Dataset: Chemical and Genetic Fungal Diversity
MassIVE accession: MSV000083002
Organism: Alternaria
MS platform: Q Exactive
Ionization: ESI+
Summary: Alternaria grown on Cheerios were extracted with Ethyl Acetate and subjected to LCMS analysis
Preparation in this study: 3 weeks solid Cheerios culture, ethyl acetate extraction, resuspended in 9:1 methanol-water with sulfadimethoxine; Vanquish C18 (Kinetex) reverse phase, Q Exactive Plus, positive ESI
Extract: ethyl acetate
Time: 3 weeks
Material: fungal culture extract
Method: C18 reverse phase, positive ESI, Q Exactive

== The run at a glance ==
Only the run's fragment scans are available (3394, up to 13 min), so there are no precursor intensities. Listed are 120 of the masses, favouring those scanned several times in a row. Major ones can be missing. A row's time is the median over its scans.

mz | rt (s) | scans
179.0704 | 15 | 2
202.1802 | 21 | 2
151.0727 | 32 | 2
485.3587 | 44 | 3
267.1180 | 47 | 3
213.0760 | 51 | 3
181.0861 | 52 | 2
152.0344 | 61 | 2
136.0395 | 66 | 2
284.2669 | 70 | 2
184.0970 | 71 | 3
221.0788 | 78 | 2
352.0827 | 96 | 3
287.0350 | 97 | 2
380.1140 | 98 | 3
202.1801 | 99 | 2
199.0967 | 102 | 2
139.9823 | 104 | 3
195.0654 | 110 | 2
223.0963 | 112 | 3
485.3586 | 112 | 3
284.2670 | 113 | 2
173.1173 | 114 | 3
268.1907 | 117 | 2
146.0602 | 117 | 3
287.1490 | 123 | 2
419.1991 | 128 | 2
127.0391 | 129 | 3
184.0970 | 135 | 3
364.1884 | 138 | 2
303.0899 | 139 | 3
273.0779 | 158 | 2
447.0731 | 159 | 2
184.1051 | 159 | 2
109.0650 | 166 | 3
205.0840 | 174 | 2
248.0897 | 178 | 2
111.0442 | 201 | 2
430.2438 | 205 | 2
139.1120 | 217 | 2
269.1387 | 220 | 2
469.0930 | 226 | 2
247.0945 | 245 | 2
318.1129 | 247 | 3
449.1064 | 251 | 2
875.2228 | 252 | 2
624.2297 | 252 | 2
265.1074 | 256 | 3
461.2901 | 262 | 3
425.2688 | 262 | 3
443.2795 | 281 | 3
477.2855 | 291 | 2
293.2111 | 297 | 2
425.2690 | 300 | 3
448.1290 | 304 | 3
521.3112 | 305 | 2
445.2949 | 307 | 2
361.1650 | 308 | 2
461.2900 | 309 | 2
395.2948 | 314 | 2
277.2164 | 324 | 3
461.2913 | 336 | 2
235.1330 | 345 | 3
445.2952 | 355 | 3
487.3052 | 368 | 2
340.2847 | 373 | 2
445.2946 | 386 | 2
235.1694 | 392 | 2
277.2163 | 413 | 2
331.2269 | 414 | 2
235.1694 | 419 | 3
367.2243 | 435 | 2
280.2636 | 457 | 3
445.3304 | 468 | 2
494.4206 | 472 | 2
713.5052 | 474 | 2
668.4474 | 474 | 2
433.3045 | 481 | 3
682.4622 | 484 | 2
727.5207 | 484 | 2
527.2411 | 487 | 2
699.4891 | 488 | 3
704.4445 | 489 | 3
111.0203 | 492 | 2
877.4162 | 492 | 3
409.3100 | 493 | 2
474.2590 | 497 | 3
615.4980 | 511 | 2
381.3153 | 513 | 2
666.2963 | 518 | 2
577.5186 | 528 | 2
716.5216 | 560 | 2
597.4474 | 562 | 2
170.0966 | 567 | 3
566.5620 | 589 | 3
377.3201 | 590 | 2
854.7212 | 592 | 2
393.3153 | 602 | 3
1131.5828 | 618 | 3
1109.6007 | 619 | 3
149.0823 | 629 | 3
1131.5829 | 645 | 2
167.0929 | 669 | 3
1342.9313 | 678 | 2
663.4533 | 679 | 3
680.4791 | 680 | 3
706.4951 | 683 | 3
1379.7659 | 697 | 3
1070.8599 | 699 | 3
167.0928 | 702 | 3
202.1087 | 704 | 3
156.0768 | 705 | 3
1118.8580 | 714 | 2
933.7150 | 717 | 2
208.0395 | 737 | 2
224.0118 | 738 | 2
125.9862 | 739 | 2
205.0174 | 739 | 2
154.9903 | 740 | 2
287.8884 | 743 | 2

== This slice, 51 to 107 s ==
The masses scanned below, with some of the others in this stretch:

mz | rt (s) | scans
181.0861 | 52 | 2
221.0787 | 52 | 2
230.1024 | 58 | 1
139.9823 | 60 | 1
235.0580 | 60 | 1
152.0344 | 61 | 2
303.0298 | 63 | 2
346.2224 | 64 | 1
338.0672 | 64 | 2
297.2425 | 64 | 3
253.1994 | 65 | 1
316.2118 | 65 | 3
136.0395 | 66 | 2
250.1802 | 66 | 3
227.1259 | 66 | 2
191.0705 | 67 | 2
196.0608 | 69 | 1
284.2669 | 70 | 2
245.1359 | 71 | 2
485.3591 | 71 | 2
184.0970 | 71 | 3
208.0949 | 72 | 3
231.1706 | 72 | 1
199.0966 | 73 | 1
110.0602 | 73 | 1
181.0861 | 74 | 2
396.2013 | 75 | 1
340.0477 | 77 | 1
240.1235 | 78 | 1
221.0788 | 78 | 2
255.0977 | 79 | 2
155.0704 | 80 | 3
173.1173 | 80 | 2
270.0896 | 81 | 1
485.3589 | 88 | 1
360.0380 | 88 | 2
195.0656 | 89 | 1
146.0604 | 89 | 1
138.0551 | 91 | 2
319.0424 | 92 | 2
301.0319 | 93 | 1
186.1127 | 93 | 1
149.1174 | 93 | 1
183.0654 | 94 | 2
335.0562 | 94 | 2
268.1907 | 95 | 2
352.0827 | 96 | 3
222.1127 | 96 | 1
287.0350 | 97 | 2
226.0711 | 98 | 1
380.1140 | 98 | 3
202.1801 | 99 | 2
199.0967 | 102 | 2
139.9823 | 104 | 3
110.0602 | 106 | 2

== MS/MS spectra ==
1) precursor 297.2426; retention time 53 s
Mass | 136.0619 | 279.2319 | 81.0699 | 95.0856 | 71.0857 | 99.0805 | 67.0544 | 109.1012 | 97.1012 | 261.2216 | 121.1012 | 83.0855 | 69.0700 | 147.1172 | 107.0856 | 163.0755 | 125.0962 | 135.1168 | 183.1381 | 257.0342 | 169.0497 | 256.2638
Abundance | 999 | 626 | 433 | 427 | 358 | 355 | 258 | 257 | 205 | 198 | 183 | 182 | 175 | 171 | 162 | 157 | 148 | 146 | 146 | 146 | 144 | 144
Ion formula C18H33O3+; adduct and structure open. (p = 1.00).
Peak formulas, by exact mass: 67.0544 = C5H7+; 69.0700 = C5H9+; 71.0857 = C5H11+; 81.0699 = C6H9+; 83.0855 = C6H11+; 95.0856 = C7H11+; 97.1012 = C7H13+; 99.0805 = C6H11O+; 107.0856 = C8H11+; 109.1012 = C8H13+; 121.1012 = C9H13+; 125.0962 = C8H13O+; 135.1168 = C10H15+; 147.1172 = C11H15+; 183.1381 = C11H19O2+; 261.2216 = C18H29O+; 279.2319 = C18H31O2+

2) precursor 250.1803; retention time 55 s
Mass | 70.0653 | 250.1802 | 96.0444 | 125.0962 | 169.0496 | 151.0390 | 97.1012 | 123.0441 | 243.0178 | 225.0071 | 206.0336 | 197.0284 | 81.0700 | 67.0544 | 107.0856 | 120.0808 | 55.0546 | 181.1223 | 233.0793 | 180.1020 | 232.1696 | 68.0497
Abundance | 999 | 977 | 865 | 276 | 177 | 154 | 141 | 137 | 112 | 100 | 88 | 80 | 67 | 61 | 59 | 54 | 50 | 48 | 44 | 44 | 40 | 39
Likely formula C15H23NO2 ([M+H]+, ion C15H24NO2+). (p = 0.73). Likely class: Organooxygen compounds.
Peak formulas, by exact mass: 55.0546 = C4H7+; 67.0544 = C5H7+; 70.0653 = C4H8N+; 81.0700 = C6H9+; 96.0444 = C5H6NO+; 97.1012 = C7H13+; 107.0856 = C8H11+; 120.0808 = C8H10N+; 123.0441 = C7H7O2+; 125.0962 = C8H13O+; 180.1020 = C10H14NO2+; 181.1223 = C11H17O2+; 250.1802 = C15H24NO2+ (precursor)
Structure candidates for C15H23NO2 [M+H]+, most likely first: 1-(2,3-dihydro-1H-pyrrol-1-yl)-2-methyldec-8-ene-1,3-dione, CC=CCCCCC(=O)C(C)C(=O)N1C=CCC1 0.51; something else 0.49

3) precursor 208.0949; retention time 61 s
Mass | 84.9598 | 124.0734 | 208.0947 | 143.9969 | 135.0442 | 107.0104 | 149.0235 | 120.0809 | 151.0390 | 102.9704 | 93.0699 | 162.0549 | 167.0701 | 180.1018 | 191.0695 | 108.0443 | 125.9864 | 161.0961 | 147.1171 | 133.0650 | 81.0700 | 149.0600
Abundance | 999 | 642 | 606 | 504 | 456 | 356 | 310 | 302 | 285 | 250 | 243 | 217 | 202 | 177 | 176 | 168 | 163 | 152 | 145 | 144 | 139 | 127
Ion formula C9H15NNaO3+; adduct and structure open. This ion alone may not settle the call.

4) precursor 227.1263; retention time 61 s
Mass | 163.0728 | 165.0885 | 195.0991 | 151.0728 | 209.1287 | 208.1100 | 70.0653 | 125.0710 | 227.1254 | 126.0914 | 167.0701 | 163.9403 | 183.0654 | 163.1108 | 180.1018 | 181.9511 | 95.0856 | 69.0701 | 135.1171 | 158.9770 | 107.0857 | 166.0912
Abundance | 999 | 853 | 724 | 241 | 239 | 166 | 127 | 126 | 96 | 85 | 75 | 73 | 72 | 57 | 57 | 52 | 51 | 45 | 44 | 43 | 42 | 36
Neutral losses: CH4O to 195.0991. Small ions: 95.0856 C7H11+, 70.0653 C4H8N+. No confident formula. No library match.

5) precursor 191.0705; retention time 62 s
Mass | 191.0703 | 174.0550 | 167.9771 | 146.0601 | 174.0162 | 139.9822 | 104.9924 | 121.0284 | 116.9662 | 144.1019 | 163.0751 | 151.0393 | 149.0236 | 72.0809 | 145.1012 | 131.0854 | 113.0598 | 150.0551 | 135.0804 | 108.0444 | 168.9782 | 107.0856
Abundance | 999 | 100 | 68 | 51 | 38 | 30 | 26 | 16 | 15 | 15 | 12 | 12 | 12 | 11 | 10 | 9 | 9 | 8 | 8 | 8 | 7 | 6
Tentative composition C11H11O3+. A better scan would help confirm this.

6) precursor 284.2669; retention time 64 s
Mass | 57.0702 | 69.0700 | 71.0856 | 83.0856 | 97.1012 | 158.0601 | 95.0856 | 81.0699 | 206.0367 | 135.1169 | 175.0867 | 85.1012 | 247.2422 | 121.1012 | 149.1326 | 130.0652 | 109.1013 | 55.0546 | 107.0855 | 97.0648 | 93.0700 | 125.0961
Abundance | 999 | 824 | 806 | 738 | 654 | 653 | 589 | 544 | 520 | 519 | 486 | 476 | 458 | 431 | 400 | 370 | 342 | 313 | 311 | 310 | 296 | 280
Small ions: 83.0856 C6H11+, 81.0699 C6H9+, 71.0856 C5H11+, 69.0700 C5H9+, 57.0702 C4H9+, 55.0546 C4H7+. No confident formula. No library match.

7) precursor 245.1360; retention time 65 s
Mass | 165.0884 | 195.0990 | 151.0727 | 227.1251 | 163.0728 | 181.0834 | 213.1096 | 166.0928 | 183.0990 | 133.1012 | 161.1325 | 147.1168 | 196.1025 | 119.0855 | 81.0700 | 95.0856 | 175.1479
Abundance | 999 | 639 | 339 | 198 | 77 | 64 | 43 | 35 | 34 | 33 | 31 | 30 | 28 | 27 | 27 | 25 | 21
Tentative composition C8H17N6O3+. (p = 0.70).
Peak formulas, by exact mass: 163.0728 = C6H7N6+; 165.0884 = C6H9N6+; 181.0834 = C6H9N6O+; 195.0990 = C7H11N6O+; 213.1096 = C7H13N6O2+; 227.1251 = C8H15N6O2+

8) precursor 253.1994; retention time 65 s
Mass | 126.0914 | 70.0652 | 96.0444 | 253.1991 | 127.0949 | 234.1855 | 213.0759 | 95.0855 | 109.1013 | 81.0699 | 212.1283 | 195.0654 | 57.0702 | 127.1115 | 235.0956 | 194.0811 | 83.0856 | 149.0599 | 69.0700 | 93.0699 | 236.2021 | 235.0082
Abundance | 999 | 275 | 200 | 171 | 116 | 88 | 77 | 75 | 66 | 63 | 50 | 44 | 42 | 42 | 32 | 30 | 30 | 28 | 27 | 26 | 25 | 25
Ion formula C15H26NO2+; adduct and structure open. What was isolated is the M+1 isotope of that ion. (p = 0.90)

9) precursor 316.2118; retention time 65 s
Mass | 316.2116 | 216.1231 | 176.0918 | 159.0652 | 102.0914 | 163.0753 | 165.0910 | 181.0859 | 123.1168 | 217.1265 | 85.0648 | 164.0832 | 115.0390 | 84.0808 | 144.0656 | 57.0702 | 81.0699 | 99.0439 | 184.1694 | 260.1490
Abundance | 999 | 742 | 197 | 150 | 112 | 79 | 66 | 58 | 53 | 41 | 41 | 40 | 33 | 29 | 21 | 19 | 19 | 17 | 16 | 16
[M+H]+ of C16H29NO5; best candidate, uncertain: COC(=O)CCC(=O)OCCN1C(C)(C)CC(O)CC1(C)C. (p = 0.64).
Peak formulas, by exact mass: 85.0648 = C5H9O+; 102.0914 = C5H12NO+; 115.0390 = C5H7O3+; 123.1168 = C9H15+; 159.0652 = C7H11O4+; 163.0753 = C10H11O2+; 165.0910 = C10H13O2+; 176.0918 = C7H14NO4+; 216.1231 = C10H18NO4+; 316.2116 = C16H30NO5+ (precursor)
Structure candidates for C16H29NO5 [M+H]+, most likely first: COC(=O)CCC(=O)OCCN1C(C)(C)CC(O)CC1(C)C 0.64; C=C(CC(=O)OC)OOCCN1C(C)(C)CC(O)CC1(C)C 0.06; COC(=O)CCC(=O)OCCN1C(C)(C)CCC(O)C1(C)C 0.03; something else 0.27

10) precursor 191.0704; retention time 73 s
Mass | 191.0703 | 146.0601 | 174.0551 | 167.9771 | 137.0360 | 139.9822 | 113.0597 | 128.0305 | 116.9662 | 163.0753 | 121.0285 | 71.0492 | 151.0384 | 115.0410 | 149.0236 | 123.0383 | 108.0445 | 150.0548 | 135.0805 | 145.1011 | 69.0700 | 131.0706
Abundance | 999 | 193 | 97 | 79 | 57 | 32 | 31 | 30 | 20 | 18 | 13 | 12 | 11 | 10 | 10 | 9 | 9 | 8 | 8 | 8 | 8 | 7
Ion formula C11H11O3+; adduct and structure open. A better scan would help confirm this.

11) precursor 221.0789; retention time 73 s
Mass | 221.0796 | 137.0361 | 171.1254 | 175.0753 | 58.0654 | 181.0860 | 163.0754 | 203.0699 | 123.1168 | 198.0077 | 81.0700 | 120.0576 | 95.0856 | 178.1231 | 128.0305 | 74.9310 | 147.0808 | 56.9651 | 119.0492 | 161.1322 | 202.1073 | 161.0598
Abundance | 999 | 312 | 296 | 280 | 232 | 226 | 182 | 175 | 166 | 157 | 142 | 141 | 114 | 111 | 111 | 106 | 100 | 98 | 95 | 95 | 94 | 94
Ion formula C10H14NaO4+; adduct and structure open. This ion alone may not settle the call.

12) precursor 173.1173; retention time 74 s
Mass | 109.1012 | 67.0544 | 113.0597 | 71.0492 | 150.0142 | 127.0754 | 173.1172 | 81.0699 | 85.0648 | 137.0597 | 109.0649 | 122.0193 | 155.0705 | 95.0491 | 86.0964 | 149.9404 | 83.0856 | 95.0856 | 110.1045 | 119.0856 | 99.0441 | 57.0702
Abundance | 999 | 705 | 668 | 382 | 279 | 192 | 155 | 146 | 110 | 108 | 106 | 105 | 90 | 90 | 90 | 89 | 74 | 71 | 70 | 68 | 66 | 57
Ion formula C9H17O3+; adduct and structure open. (p = 1.00).
Peak formulas, by exact mass: 57.0702 = C4H9+; 67.0544 = C5H7+; 71.0492 = C4H7O+; 81.0699 = C6H9+; 83.0856 = C6H11+; 85.0648 = C5H9O+; 95.0491 = C6H7O+; 95.0856 = C7H11+; 99.0441 = C5H7O2+; 109.0649 = C7H9O+; 109.1012 = C8H13+; 113.0597 = C6H9O2+; 119.0856 = C9H11+; 127.0754 = C7H11O2+; 173.1172 = C9H17O3+ (precursor)

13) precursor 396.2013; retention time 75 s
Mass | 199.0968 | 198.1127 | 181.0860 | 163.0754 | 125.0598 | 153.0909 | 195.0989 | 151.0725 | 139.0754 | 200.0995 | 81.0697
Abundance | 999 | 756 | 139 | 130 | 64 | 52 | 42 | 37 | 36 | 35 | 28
Tentative formulas, best first: C20H30NO7+ 0.70. The first would be C20H26O7 as [M+NH4]+. If C20H30NO7+: assigned product ions: 199.0968 C10H15O4+, 198.1127 C10H16NO3+, 181.0860 C10H13O3+, 163.0754 C10H11O2+, 153.0909 C9H13O2+, 125.0598 C7H9O2+. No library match.

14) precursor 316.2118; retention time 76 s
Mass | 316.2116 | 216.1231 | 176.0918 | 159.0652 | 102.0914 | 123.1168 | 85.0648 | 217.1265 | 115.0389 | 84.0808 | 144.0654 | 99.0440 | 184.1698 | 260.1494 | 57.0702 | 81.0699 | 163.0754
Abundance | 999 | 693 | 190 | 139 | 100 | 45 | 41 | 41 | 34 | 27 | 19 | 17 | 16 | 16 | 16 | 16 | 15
[M+H]+ of C16H29NO5; best candidate, uncertain: COC(=O)CCC(=O)OCCN1C(C)(C)CC(O)CC1(C)C. (p = 0.66).
Peak formulas, by exact mass: 85.0648 = C5H9O+; 102.0914 = C5H12NO+; 115.0389 = C5H7O3+; 123.1168 = C9H15+; 159.0652 = C7H11O4+; 176.0918 = C7H14NO4+; 216.1231 = C10H18NO4+; 316.2116 = C16H30NO5+ (precursor)
Structure candidates for C16H29NO5 [M+H]+, most likely first: COC(=O)CCC(=O)OCCN1C(C)(C)CC(O)CC1(C)C 0.66; C=C(CC(=O)OC)OOCCN1C(C)(C)CC(O)CC1(C)C 0.06; COC(=O)CCC(=O)OCCN1C(C)(C)CCC(O)C1(C)C 0.03; something else 0.25

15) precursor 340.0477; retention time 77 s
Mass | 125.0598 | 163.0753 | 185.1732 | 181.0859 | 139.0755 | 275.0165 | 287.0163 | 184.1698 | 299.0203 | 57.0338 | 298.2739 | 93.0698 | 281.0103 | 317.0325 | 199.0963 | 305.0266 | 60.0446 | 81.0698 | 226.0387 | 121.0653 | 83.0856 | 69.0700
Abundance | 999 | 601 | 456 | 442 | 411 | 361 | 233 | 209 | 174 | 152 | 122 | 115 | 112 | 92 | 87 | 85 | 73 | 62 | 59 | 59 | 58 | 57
Small ions: 139.0755 C8H11O2+, 125.0598 C7H9O2+, 121.0653 C8H9O+, 93.0698 C7H9+, 83.0856 C6H11+, 81.0698 C6H9+, 69.0700 C5H9+, 60.0446 C2H6NO+, 57.0338 C3H5O+. No confident formula. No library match.

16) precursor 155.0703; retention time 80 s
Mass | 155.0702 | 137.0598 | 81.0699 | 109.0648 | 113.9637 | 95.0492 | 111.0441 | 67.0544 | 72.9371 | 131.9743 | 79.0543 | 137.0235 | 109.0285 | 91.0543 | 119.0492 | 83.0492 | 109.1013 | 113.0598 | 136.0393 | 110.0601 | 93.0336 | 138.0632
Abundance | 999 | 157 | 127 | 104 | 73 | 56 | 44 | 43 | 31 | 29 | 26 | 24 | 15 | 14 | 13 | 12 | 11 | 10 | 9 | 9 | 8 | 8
Likely formula C8H10O3 ([M+H]+, ion C8H11O3+). (p = 0.75).
Peak formulas, by exact mass: 67.0544 = C5H7+; 79.0543 = C6H7+; 81.0699 = C6H9+; 83.0492 = C5H7O+; 91.0543 = C7H7+; 93.0336 = C6H5O+; 95.0492 = C6H7O+; 109.0285 = C6H5O2+; 109.0648 = C7H9O+; 111.0441 = C6H7O2+; 113.0598 = C6H9O2+; 119.0492 = C8H7O+; 137.0598 = C8H9O2+; 155.0702 = C8H11O3+ (precursor)

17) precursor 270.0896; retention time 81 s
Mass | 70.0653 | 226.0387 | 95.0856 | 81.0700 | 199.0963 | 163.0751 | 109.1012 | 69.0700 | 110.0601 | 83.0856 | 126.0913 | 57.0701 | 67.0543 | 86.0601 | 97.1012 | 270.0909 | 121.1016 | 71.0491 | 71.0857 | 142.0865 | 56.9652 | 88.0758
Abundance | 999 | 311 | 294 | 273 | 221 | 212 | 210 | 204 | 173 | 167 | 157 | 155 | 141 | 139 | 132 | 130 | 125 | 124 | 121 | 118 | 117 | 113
Small ions: 142.0865 C7H12NO2+, 126.0913 C7H12NO+, 121.1016 C9H13+, 110.0601 C6H8NO+, 109.1012 C8H13+, 97.1012 C7H13+, 95.0856 C7H11+, 88.0758 C4H10NO+, 86.0601 C4H8NO+, 83.0856 C6H11+, 81.0700 C6H9+, 71.0857 C5H11+, 71.0491 C4H7O+, 70.0653 C4H8N+, 69.0700 C5H9+, 67.0543 C5H7+, 57.0701 C4H9+. Tentative formulas, best first: C12H17NO4P+ 0.31. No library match.

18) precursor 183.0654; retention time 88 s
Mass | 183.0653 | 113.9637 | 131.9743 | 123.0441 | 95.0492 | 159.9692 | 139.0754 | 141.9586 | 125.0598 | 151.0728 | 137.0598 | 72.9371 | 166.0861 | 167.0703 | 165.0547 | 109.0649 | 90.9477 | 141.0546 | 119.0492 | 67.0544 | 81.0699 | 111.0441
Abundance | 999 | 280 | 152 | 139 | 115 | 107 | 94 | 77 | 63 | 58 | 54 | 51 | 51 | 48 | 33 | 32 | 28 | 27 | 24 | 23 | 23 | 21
Likely formula C9H10O4 ([M+H]+, ion C9H11O4+).

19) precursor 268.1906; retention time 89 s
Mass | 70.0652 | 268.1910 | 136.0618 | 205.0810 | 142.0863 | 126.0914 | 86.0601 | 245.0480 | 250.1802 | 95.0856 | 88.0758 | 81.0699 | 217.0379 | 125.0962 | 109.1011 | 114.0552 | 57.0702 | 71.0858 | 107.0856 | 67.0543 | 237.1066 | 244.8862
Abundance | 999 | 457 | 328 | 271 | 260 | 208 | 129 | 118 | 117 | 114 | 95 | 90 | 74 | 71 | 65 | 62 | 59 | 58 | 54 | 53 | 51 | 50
Ion formula C15H26NO3+; adduct and structure open. (p = 1.00).
Peak formulas, by exact mass: 57.0702 = C4H9+; 67.0543 = C5H7+; 70.0652 = C4H8N+; 71.0858 = C5H11+; 81.0699 = C6H9+; 86.0601 = C4H8NO+; 88.0758 = C4H10NO+; 95.0856 = C7H11+; 107.0856 = C8H11+; 109.1011 = C8H13+; 114.0552 = C5H8NO2+; 125.0962 = C8H13O+; 126.0914 = C7H12NO+; 142.0863 = C7H12NO2+; 250.1802 = C15H24NO2+; 268.1910 = C15H26NO3+ (precursor)

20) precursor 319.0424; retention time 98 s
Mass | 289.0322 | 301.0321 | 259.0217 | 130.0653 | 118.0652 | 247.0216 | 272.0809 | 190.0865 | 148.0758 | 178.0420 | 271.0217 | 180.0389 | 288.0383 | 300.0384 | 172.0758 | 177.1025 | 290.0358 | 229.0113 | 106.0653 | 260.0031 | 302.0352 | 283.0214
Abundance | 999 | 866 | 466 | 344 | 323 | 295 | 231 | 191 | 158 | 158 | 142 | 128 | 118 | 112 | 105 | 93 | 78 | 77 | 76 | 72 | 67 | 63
Likely metal adduct ion. (p = 0.62)

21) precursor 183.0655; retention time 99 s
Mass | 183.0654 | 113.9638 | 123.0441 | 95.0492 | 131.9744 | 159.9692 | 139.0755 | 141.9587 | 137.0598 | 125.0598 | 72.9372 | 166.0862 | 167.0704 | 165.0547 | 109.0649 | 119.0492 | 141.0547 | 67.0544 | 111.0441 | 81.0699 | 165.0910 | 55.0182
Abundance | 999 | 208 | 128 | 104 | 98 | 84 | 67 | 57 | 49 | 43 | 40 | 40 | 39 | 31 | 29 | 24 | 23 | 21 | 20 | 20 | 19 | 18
Likely formula C9H10O4 ([M+H]+, ion C9H11O4+).

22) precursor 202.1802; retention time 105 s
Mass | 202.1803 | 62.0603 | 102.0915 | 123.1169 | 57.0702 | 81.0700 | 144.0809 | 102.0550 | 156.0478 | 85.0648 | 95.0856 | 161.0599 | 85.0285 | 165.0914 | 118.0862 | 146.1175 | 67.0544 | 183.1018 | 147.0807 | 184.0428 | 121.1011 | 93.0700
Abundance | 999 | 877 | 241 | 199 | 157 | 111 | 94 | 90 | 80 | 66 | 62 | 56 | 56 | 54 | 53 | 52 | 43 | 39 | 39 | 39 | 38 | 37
Likely 4-Hydroxy-1-(2-hydroxyethyl)-2,2,6,6-tetramethylpiperidine, CC1(C)CC(O)CC(C)(C)N1CCO (C11H23NO2, [M+H]+). (p = 0.80).
Peak formulas, by exact mass: 57.0702 = C4H9+; 62.0603 = C2H8NO+; 67.0544 = C5H7+; 81.0700 = C6H9+; 85.0285 = C4H5O2+; 85.0648 = C5H9O+; 93.0700 = C7H9+; 95.0856 = C7H11+; 102.0550 = C4H8NO2+; 102.0915 = C5H12NO+; 118.0862 = C5H12NO2+; 121.1011 = C9H13+; 123.1169 = C9H15+; 146.1175 = C7H16NO2+; 202.1803 = C11H24NO2+ (precursor)
Structure candidates for C11H23NO2 [M+H]+, most likely first: 4-Hydroxy-1-(2-hydroxyethyl)-2,2,6,6-tetramethylpiperidine, CC1(C)CC(O)CC(C)(C)N1CCO 0.80; something else 0.20

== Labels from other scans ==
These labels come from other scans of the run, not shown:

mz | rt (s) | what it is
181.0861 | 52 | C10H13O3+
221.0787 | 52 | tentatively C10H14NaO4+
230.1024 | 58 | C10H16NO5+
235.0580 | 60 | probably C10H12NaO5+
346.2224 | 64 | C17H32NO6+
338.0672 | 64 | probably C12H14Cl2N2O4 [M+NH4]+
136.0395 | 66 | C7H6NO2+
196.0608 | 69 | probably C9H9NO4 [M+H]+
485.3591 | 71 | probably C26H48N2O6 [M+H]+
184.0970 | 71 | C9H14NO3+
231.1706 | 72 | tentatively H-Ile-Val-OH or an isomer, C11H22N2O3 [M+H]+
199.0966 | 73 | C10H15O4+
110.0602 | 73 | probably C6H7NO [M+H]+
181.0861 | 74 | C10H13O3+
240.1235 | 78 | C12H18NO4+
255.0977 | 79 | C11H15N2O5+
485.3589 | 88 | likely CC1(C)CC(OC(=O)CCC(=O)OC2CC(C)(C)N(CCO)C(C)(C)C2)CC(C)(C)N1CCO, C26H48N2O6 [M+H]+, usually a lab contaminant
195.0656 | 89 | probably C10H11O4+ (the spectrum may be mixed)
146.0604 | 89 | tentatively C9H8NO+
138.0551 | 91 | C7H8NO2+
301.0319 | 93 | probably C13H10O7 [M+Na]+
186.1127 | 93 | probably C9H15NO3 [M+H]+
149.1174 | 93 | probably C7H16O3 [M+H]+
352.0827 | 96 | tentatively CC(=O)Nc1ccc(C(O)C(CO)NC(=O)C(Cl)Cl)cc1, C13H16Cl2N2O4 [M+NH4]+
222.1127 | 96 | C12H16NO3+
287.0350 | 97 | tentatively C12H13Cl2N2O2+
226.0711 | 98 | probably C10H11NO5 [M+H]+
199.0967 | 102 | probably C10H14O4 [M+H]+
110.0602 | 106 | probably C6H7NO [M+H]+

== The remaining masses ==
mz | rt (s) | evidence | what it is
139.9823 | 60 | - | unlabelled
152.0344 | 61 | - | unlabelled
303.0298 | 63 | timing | probably [M+H-H2O]+ of the molecule that gives 338.0672 (C12H14Cl2N2O4)
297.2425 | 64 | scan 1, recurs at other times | C18H33O3+ (perhaps background, or a peak's tail)
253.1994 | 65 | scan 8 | perhaps an isotope peak of C15H26NO2+
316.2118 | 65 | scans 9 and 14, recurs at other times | tentatively COC(=O)CCC(=O)OCCN1C(C)(C)CC(O)CC1(C)C, C16H29NO5 [M+H]+, usually a lab contaminant (perhaps background, or a peak's tail)
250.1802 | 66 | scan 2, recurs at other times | probably C15H23NO2 [M+H]+ (perhaps background, or a peak's tail)
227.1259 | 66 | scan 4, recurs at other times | unlabelled (perhaps background, or a peak's tail)
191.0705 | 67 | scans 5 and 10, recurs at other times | tentatively C11H11O3+ (perhaps background, or a peak's tail)
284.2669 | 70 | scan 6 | unlabelled
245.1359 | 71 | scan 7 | tentatively C8H17N6O3+
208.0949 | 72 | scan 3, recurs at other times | probably C9H15NNaO3+ (perhaps background, or a peak's tail)
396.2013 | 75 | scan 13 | unlabelled
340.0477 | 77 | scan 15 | unlabelled
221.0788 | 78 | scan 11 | probably C10H14NaO4+
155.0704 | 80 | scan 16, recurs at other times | probably C8H10O3 [M+H]+ (perhaps background, or a peak's tail)
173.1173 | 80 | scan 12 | C9H17O3+
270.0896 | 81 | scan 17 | unlabelled
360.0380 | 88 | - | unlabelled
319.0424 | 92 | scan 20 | probably a metal adduct ion
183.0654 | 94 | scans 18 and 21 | probably C9H10O4 [M+H]+
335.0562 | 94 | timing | probably [M+H]+ of the molecule that gives 352.0827 (tentatively CC(=O)Nc1ccc(C(O)C(CO)NC(=O)C(Cl)Cl)cc1)
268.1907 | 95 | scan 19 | C15H26NO3+
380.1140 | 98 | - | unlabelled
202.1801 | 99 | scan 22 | likely 4-Hydroxy-1-(2-hydroxyethyl)-2,2,6,6-tetramethylpiperidine, C11H23NO2 [M+H]+, usually a lab contaminant
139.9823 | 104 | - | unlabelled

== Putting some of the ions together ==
- At 64 s, 2 masses probably come from one molecule, C12H14Cl2N2O4: 338.0672 [M+NH4]+ and 303.0298 [M+H-H2O]+.
- At 96 s, 2 masses probably come from one molecule, tentatively CC(=O)Nc1ccc(C(O)C(CO)NC(=O)C(Cl)Cl)cc1 (C13H16Cl2N2O4): 352.0827 [M+NH4]+ and 335.0562 [M+H]+.